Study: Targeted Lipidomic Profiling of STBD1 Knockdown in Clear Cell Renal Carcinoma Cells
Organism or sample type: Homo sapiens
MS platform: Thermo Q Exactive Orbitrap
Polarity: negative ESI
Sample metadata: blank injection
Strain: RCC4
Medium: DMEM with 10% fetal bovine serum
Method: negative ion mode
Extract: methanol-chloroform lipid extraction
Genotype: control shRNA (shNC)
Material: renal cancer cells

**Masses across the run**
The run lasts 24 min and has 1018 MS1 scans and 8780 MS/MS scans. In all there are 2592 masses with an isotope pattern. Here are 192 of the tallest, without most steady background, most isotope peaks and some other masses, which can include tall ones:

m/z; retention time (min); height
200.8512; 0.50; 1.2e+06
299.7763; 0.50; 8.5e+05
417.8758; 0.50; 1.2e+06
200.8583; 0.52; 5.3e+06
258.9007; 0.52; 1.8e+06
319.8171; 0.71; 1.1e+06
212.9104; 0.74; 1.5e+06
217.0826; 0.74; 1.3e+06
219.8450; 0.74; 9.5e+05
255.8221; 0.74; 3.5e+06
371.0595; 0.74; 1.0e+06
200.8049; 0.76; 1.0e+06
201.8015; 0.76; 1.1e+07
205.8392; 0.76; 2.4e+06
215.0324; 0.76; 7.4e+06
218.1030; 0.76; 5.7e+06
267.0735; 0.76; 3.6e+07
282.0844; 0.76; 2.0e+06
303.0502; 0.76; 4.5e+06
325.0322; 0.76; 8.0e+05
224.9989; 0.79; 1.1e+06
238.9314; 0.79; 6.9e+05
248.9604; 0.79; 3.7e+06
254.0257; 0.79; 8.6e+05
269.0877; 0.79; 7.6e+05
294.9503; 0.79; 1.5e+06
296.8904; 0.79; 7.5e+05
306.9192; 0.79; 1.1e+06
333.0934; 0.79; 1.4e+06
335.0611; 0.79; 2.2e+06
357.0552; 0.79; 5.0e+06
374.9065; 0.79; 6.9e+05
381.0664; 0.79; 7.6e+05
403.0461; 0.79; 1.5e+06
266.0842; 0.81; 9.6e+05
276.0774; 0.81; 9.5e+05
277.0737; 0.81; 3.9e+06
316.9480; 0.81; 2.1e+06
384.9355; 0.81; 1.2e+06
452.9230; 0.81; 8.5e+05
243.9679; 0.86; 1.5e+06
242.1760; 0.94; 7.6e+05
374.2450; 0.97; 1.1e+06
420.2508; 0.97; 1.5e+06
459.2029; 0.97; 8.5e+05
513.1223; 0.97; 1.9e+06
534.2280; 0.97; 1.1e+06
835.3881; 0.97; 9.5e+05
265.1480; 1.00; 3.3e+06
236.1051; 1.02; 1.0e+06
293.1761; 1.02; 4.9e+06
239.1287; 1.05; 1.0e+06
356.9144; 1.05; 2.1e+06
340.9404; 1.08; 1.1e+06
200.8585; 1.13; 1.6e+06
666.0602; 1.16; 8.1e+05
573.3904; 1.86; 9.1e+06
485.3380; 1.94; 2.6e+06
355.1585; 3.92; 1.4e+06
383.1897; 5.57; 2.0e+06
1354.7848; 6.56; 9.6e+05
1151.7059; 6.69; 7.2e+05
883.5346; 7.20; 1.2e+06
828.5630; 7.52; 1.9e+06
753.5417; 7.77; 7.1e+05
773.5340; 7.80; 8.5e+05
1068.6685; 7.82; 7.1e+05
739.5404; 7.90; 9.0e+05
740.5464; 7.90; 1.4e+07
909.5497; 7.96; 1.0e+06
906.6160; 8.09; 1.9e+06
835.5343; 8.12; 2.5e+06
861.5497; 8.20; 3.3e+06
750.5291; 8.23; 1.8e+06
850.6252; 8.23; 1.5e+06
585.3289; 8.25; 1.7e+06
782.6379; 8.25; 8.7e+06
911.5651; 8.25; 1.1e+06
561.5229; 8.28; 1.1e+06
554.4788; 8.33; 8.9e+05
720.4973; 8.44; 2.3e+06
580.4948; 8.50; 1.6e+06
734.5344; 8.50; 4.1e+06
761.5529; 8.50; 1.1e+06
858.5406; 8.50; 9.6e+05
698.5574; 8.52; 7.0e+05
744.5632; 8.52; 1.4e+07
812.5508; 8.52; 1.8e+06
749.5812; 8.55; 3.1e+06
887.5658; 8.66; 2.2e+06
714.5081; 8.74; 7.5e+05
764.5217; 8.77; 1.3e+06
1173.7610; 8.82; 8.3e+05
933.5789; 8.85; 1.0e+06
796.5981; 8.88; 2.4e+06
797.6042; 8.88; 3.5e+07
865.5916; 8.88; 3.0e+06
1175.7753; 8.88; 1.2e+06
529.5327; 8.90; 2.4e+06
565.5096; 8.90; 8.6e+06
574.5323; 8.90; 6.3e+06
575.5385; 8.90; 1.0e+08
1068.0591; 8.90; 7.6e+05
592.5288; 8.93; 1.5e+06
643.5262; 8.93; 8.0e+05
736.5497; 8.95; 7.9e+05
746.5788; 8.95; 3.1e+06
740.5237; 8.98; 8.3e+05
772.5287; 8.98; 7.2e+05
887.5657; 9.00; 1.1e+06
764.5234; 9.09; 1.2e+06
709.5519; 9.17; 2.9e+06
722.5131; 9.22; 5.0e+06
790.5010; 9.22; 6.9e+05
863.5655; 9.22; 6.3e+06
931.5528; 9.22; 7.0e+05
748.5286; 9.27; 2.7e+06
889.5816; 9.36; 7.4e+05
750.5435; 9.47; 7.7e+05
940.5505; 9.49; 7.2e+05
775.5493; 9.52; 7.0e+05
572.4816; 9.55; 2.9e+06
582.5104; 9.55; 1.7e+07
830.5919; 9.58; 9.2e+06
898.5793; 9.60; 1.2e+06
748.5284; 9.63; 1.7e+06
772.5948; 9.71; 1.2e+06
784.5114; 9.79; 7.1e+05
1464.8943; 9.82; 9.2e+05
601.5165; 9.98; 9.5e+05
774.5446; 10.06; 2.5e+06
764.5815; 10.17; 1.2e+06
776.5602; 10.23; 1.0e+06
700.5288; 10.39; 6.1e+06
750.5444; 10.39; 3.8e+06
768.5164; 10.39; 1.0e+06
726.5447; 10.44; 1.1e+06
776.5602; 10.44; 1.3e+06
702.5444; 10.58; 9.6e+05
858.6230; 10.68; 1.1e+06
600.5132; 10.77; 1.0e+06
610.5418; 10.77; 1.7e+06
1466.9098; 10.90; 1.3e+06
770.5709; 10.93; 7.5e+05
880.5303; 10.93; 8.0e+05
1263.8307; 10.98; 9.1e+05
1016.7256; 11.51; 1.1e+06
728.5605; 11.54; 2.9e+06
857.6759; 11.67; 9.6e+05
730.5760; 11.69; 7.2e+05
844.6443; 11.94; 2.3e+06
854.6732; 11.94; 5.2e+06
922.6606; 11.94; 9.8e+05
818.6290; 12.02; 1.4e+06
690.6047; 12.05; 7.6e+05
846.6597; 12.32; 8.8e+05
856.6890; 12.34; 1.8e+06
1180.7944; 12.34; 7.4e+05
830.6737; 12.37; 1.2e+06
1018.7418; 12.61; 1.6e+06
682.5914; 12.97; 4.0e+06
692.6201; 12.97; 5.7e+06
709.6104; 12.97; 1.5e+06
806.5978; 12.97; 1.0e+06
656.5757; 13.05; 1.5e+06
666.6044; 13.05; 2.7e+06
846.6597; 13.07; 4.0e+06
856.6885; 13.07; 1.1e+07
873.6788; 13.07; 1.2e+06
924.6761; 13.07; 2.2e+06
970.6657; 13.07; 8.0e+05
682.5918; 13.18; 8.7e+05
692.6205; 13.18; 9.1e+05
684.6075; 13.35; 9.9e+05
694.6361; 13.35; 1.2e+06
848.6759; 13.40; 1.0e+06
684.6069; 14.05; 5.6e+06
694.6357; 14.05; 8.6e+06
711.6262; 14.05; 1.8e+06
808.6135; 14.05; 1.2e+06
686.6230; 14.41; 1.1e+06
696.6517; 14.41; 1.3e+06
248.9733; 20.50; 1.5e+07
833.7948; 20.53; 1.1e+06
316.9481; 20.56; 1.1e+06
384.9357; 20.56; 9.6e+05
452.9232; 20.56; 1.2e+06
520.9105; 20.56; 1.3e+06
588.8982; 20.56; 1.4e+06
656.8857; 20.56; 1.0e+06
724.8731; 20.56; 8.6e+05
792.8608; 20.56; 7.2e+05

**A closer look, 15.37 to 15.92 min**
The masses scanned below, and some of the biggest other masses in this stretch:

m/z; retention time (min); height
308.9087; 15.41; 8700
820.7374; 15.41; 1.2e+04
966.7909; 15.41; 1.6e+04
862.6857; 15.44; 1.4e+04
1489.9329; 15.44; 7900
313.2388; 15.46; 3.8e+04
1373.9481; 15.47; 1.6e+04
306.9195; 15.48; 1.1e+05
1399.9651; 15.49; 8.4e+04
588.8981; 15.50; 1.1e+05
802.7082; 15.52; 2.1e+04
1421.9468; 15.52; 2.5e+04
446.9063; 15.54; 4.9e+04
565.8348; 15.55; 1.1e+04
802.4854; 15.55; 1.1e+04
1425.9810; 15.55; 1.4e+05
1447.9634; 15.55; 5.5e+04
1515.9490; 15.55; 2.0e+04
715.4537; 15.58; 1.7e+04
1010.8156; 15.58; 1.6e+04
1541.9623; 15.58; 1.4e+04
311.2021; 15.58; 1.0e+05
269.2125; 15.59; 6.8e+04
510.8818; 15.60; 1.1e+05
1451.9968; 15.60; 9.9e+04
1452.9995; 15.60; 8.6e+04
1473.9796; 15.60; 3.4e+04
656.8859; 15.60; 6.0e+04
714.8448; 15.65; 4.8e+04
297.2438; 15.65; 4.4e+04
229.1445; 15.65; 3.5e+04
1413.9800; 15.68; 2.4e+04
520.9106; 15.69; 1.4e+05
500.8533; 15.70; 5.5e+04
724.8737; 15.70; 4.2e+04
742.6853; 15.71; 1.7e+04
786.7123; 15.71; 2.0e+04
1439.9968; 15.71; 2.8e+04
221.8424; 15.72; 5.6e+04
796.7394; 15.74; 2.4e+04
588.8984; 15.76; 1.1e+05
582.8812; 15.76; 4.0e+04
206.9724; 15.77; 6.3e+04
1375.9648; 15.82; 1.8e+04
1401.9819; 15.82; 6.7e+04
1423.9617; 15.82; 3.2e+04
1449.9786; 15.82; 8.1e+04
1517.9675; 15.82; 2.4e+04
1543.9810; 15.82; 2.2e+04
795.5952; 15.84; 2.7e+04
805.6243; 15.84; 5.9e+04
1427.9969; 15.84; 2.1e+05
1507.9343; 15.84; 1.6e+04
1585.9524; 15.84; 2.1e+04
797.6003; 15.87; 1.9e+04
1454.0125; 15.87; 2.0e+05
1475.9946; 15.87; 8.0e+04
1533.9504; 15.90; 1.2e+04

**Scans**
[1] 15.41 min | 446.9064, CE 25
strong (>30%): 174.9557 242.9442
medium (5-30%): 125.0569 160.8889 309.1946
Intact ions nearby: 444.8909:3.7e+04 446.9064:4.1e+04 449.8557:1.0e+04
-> Likely inorganic or metal-containing ion. (p = 0.65)

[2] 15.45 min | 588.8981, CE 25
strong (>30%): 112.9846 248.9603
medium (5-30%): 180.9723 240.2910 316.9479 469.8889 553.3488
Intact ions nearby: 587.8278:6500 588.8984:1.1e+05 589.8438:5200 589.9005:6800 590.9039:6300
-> Likely inorganic or metal-containing ion. (p = 0.80)

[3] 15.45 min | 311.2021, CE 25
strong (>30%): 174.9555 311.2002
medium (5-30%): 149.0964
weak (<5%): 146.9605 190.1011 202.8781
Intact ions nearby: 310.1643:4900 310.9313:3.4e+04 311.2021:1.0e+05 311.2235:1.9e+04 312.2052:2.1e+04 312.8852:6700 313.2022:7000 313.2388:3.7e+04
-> Best ion formula, uncertain: C21H27O2-.

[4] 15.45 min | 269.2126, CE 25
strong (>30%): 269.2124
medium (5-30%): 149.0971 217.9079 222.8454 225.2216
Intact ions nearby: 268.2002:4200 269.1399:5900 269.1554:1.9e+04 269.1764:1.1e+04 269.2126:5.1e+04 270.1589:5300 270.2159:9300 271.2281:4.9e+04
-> Best ion formula, uncertain: C16H29O3-. A better scan would help confirm this.

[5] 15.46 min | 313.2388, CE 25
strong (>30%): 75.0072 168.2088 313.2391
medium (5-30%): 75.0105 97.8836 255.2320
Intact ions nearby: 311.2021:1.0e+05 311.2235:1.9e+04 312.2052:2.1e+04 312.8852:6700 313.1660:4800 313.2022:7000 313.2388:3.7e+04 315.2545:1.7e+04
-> Best ion formula, uncertain: C18H33O4-. Some main peaks are unassigned, so the spectrum may be mixed.

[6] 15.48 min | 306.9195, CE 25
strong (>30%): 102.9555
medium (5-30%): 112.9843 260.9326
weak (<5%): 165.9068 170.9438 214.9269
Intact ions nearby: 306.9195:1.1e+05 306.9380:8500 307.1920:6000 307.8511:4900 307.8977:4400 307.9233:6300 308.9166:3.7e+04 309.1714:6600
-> Likely inorganic or metal-containing ion. (p = 0.80)

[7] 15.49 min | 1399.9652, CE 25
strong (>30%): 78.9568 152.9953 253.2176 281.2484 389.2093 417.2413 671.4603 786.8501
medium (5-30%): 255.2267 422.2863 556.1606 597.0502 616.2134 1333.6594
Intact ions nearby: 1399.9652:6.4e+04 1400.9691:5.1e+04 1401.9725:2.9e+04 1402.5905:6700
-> Best ion formula, uncertain: C77H141O17P2-. A better scan would help confirm this. (p = 0.69).
Peak formulas, by exact mass:
- 417.2413 C21H38O6P-
- 389.2093 C19H34O6P-
- 281.2484 C18H33O2-
- 253.2176 C16H29O2-
- 152.9953 C3H6O5P-

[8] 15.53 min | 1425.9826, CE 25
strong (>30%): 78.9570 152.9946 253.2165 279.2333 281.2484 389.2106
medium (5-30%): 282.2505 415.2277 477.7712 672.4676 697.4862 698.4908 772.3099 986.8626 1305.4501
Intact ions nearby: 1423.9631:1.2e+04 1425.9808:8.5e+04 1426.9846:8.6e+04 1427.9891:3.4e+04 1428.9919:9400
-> Best ion formula, uncertain: C79H143O17P2-. A better scan would help confirm this.

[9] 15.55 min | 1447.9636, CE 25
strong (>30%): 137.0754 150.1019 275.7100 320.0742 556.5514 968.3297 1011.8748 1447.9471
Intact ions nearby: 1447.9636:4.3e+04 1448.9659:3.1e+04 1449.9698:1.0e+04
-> Best ion formula, uncertain: C79H142NaO17P2-. This ion alone may not settle the call.

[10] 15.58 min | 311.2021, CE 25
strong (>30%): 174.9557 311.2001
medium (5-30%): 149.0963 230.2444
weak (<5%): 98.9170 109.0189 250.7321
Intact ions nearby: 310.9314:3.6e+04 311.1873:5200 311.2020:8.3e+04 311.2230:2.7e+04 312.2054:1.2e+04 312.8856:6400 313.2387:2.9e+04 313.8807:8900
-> Best ion formula, uncertain: C21H27O2-. A better scan would help confirm this.

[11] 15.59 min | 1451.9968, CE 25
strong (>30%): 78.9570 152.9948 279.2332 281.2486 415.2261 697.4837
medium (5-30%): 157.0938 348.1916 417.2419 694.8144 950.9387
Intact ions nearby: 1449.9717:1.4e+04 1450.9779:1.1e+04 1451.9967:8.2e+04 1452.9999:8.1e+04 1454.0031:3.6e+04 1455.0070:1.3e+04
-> Best ion formula, uncertain: C81H145O17P2-. (p = 0.66).
Peak formulas, by exact mass:
- 950.9387 C65H122O3-•
- 417.2419 C21H38O6P-
- 415.2261 C21H36O6P-
- 281.2486 C18H33O2-
- 279.2332 C18H31O2-
- 152.9948 C3H6O5P-

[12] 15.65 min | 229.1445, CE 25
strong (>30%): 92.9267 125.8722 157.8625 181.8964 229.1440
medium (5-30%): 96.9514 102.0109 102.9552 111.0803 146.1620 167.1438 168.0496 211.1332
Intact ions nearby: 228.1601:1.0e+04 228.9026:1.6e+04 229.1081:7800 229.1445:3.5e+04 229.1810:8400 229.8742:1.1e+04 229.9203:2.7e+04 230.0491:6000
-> Best ion formula, uncertain: C12H21O4-. The call may need more than this one scan. Some main peaks are unassigned, so the spectrum may be mixed.

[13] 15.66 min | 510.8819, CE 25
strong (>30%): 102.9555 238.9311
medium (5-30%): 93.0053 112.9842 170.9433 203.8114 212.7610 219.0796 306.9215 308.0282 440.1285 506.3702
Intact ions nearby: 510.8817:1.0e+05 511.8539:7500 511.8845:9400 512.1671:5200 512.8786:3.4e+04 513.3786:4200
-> Likely inorganic or metal-containing ion. (p = 0.80)

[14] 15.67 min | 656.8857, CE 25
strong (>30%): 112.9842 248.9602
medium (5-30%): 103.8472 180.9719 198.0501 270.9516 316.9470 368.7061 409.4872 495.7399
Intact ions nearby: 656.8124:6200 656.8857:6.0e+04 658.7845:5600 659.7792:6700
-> Likely inorganic or metal-containing ion. (p = 0.80)

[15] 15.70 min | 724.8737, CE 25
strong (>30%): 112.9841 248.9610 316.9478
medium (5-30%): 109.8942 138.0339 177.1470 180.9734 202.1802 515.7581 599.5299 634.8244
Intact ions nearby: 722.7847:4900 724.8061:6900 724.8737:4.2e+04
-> Likely salt cluster ion: C11H7O18F6Na8-. (p = 0.87)

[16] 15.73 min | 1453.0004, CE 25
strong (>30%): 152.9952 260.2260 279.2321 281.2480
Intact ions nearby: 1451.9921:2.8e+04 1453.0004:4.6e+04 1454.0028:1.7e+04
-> Best ion formula, uncertain: C81H145O17P2-. (p = 0.72) Likely class: Glycerophospholipids. The selected precursor is its M+1 isotope peak.

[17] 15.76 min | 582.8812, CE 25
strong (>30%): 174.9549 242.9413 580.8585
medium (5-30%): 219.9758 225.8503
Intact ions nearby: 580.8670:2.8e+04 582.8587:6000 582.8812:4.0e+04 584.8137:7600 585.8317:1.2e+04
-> Likely inorganic or metal-containing ion. (p = 0.65)

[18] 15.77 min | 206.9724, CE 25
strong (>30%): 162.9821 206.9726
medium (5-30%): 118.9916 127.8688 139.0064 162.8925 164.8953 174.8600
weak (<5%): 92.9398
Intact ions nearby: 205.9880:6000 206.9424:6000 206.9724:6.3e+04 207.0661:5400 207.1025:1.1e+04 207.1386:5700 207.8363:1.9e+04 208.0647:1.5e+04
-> Likely inorganic or metal-containing ion. (p = 0.80)

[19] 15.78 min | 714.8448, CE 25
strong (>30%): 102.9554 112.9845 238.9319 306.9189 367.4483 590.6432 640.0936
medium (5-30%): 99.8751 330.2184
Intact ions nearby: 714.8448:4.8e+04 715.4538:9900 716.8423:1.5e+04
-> Likely salt cluster ion: C10H10O20ClNa10-. (p = 0.67)

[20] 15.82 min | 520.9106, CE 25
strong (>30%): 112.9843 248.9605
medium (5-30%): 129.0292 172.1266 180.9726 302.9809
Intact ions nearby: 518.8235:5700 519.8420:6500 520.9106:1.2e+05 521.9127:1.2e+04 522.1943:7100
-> Likely inorganic or metal-containing ion. (p = 0.80)

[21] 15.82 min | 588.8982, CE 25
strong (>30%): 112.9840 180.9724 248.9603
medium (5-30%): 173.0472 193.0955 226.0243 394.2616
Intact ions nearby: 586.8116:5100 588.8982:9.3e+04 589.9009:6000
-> Likely inorganic or metal-containing ion. (p = 0.80)

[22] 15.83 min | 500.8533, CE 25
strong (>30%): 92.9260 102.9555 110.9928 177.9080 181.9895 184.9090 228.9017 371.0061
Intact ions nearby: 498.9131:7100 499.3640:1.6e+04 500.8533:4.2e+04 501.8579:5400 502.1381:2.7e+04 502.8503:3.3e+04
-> Likely inorganic or metal-containing ion. (p = 0.65)

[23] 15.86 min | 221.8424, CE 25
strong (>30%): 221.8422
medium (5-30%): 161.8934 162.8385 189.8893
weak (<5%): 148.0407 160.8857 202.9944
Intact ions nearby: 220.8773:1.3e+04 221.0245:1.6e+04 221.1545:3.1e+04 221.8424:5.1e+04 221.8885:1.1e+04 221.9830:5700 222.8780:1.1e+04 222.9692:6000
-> Likely inorganic or metal-containing ion. (p = 0.80)

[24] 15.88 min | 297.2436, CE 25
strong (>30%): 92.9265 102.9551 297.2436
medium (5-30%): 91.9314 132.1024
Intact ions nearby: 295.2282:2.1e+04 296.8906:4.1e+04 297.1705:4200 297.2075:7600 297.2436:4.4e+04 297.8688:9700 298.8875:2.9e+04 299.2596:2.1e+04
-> The ion is C18H33O3-. The spectrum may be mixed.

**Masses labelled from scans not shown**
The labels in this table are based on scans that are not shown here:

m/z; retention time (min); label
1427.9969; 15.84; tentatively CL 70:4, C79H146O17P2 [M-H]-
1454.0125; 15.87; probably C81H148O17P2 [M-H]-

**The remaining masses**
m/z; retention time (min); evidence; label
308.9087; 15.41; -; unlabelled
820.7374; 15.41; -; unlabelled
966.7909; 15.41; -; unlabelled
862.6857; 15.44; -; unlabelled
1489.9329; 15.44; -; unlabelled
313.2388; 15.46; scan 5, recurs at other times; tentatively C18H33O4- (the spectrum may be mixed) (perhaps background, or a peak's tail)
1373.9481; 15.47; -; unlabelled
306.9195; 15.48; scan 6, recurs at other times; probably an inorganic or metal-containing ion (perhaps background, or a peak's tail)
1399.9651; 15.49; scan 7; tentatively C77H141O17P2-
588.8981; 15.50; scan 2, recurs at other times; probably an inorganic or metal-containing ion (perhaps background, or a peak's tail)
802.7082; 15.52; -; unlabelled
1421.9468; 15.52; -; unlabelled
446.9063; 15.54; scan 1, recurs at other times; probably an inorganic or metal-containing ion (perhaps background, or a peak's tail)
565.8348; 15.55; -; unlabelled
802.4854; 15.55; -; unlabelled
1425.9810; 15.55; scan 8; tentatively C79H143O17P2-
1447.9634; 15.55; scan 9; tentatively C79H142NaO17P2-
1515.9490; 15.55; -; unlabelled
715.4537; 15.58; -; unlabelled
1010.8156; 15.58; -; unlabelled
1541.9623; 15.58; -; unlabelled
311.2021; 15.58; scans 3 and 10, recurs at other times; tentatively C21H27O2- (perhaps background, or a peak's tail)
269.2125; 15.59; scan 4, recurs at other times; tentatively C16H29O3- (perhaps background, or a peak's tail)
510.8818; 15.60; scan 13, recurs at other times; probably an inorganic or metal-containing ion (perhaps background, or a peak's tail)
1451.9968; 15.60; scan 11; tentatively C81H145O17P2-
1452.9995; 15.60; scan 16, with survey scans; probably an isotope peak of 1451.9968
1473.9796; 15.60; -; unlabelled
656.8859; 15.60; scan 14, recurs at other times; probably an inorganic or metal-containing ion (perhaps background, or a peak's tail)
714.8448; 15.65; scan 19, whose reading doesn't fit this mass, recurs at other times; unlabelled (perhaps background, or a peak's tail)
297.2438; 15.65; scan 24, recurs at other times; probably C18H33O3- (the spectrum may be mixed) (perhaps background, or a peak's tail)
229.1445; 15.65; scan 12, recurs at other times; tentatively C12H21O4- (the spectrum may be mixed) (perhaps background, or a peak's tail)
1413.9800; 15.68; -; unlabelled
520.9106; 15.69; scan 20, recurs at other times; probably an inorganic or metal-containing ion (perhaps background, or a peak's tail)
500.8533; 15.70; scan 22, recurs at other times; probably an inorganic or metal-containing ion (perhaps background, or a peak's tail)
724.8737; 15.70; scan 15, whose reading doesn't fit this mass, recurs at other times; unlabelled (perhaps background, or a peak's tail)
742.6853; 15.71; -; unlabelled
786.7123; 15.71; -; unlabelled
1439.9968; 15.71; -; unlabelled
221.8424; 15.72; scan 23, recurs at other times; probably an inorganic or metal-containing ion (perhaps background, or a peak's tail)
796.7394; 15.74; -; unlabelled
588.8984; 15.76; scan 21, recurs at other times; probably an inorganic or metal-containing ion (perhaps background, or a peak's tail)
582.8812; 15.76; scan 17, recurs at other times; probably an inorganic or metal-containing ion (perhaps background, or a peak's tail)
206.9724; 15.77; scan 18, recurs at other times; probably an inorganic or metal-containing ion (perhaps background, or a peak's tail)
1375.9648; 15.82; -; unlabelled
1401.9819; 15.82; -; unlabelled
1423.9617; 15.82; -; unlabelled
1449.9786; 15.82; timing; probably [M+Na-2H]- of the molecule that gives 1427.9969 (tentatively CL 70:4)
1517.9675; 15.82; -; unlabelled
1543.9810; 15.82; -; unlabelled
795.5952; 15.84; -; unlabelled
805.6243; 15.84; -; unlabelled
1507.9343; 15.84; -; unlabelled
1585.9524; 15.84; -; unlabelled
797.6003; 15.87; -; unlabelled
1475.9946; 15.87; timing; probably [M+Na-2H]- of the molecule that gives 1454.0125 (C81H148O17P2)
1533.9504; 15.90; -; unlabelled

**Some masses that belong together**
- At 15.84 min, 2 masses probably come from one molecule, tentatively CL 70:4 (C79H146O17P2): 1427.9969 [M-H]- and 1449.9786 [M+Na-2H]-.
- At 15.87 min, 2 masses probably come from one molecule, C81H148O17P2: 1454.0125 [M-H]- and 1475.9946 [M+Na-2H]-.